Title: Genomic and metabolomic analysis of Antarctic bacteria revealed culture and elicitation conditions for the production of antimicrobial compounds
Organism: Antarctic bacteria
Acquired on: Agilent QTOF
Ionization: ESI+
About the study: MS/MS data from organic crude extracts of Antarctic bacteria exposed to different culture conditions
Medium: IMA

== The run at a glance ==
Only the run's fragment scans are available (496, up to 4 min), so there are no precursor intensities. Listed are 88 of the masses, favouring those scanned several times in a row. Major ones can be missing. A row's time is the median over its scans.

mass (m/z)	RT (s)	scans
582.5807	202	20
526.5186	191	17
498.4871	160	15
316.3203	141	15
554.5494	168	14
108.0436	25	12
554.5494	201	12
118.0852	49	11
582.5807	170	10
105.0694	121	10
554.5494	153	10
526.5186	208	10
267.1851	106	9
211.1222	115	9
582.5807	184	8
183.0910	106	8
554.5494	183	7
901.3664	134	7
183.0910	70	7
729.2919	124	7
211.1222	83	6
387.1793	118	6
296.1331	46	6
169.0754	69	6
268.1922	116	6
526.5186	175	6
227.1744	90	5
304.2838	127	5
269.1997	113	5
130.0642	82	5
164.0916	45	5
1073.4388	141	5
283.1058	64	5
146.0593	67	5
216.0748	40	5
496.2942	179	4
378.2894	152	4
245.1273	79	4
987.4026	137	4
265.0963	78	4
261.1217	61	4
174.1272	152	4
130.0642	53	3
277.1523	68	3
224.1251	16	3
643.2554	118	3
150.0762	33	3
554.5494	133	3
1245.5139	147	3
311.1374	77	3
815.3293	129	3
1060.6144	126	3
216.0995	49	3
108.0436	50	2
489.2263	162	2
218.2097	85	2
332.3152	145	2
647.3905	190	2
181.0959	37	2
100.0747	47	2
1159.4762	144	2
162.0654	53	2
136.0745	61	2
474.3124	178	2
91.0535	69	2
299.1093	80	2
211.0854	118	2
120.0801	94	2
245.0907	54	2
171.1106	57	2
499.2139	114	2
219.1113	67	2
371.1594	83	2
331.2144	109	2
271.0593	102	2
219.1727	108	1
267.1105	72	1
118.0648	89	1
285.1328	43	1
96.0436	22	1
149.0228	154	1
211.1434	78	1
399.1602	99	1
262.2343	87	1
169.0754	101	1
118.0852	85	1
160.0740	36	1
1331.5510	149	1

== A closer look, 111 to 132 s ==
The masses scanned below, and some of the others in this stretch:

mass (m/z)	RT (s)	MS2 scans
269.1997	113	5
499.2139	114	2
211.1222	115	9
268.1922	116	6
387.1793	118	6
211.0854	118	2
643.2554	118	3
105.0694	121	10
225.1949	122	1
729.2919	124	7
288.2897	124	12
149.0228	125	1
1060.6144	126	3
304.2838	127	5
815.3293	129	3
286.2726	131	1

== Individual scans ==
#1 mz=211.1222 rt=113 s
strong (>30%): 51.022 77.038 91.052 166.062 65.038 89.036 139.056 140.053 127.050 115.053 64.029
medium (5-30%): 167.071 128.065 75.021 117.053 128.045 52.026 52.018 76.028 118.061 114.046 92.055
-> The ion is C14H15N2+. A better scan would help confirm this.

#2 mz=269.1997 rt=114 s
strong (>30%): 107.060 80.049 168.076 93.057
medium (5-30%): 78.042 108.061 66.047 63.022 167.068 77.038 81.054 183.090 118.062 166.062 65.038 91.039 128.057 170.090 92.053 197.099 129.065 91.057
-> C18H25N2+; most likely C18H24N2 as [M+H]+. No structure assigned. A better scan would help confirm this. Confidence 0.93.
Peak assignments:
183.090 C12H11N2+ loss of C6H14
107.060 C6H7N2+
80.049 C5H6N+
77.038 C6H5+
65.038 C5H5+
63.022 C5H3+
Chance of each structure for C18H24N2 [M+H]+:
6PPD, CC(C)CC(C)Nc1ccc(Nc2ccccc2)cc1: 0.22
4-N-hexan-2-yl-1-N-phenylbenzene-1,4-diamine, CCCCC(C)Nc1ccc(Nc2ccccc2)cc1: 0.11
not listed: 0.67

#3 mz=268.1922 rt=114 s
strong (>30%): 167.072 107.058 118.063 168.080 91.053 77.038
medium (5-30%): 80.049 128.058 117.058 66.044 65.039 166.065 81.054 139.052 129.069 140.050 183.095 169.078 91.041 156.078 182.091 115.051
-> Small ions: 65.039 C5H5+.

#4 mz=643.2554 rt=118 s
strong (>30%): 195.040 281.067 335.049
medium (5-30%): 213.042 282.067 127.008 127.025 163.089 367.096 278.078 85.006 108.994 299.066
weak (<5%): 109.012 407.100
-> No annotation.

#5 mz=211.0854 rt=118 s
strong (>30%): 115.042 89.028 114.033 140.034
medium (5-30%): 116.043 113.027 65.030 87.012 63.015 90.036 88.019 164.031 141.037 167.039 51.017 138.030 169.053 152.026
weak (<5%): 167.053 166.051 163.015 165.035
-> C13H11N2O+; most likely C13H10N2O as [M+H]+. No structure assigned. A better scan would help confirm this. Confidence 0.80.

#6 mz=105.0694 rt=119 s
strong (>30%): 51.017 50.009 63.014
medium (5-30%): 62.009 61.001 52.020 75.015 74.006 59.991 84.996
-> The ion is C8H9+. Much of the strong signal is not assigned to this ion.

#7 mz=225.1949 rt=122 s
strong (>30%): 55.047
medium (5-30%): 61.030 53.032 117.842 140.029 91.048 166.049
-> The ion is C13H25N2O+. A better scan would help confirm this. Much of the strong signal is not assigned to this ion.

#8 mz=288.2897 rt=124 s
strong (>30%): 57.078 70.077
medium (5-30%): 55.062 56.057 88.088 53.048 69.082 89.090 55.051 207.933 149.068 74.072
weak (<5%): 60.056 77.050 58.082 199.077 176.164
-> Ion formula probably C17H38NO2+. A better scan would help confirm this. Much of the strong signal is not assigned to this ion.

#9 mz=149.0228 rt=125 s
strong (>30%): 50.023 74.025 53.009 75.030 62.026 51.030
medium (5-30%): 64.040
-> Ion formula probably C8H5O3+. Much of the strong signal is not assigned to this ion.

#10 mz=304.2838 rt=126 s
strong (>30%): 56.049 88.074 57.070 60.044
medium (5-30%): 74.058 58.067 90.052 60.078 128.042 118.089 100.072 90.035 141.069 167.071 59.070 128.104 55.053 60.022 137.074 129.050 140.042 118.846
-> C17H38NO3+; most likely C17H37NO3 as [M+H]+. No structure assigned. Confidence 0.73.
Peak assignments:
88.074 C4H10NO+
74.058 C3H8NO+
60.044 C2H6NO+
58.067 C3H8N+
57.070 C4H9+
56.049 C3H6N+
55.053 C4H7+
Chance of each structure for C17H37NO3 [M+H]+:
N,N-bis(2-hydroxyethyl)tridecan-1-amine oxide, CCCCCCCCCCCCC[N+]([O-])(CCO)CCO: 0.12
CCCCCCCCCCCC[N+]([O-])(CCO)CCCO (in silico): 0.03
not listed: 0.85

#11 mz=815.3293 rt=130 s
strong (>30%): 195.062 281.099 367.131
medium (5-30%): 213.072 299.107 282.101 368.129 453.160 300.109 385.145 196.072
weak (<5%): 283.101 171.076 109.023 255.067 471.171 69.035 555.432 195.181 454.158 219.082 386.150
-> [M+Na]+ of C36H56O19, probably CC(O)CC(=O)OC(C)CC(=O)OC(C)CC(=O)OC(C)CC(=O)OC(C)CC(=O)OC(C)CC(=O)OC(C)CC(=O)OC(C)CC(=O)OC(C)CC(=O)O. Confidence 0.73.
Peak assignments:
213.072 C8H14NaO5+
195.062 C8H12NaO4+
Chance of each structure for C36H56O19 [M+Na]+:
CC(O)CC(=O)OC(C)CC(=O)OC(C)CC(=O)OC(C)CC(=O)OC(C)CC(=O)OC(C)CC(=O)OC(C)CC(=O)OC(C)CC(=O)OC(C)CC(=O)O: 0.73
not listed: 0.27

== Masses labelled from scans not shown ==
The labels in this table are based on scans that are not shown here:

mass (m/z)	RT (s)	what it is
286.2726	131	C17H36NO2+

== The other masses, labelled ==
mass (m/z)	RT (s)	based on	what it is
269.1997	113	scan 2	probably C18H24N2 [M+H]+
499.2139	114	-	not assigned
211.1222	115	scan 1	probably C14H15N2+
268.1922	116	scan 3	not assigned
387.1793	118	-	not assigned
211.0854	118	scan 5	probably C13H10N2O [M+H]+
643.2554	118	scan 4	not assigned
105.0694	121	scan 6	probably C8H9+ (the spectrum may be mixed)
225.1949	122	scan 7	probably C13H25N2O+ (the spectrum may be mixed)
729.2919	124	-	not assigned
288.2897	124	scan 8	tentatively C17H38NO2+ (the spectrum may be mixed)
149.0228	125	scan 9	tentatively C8H5O3+ (the spectrum may be mixed)
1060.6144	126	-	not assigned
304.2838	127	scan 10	probably C17H37NO3 [M+H]+
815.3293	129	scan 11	likely CC(O)CC(=O)OC(C)CC(=O)OC(C)CC(=O)OC(C)CC(=O)OC(C)CC(=O)OC(C)CC(=O)OC(C)CC(=O)OC(C)CC(=O)OC(C)CC(=O)O, C36H56O19 [M+Na]+, usually a lab contaminant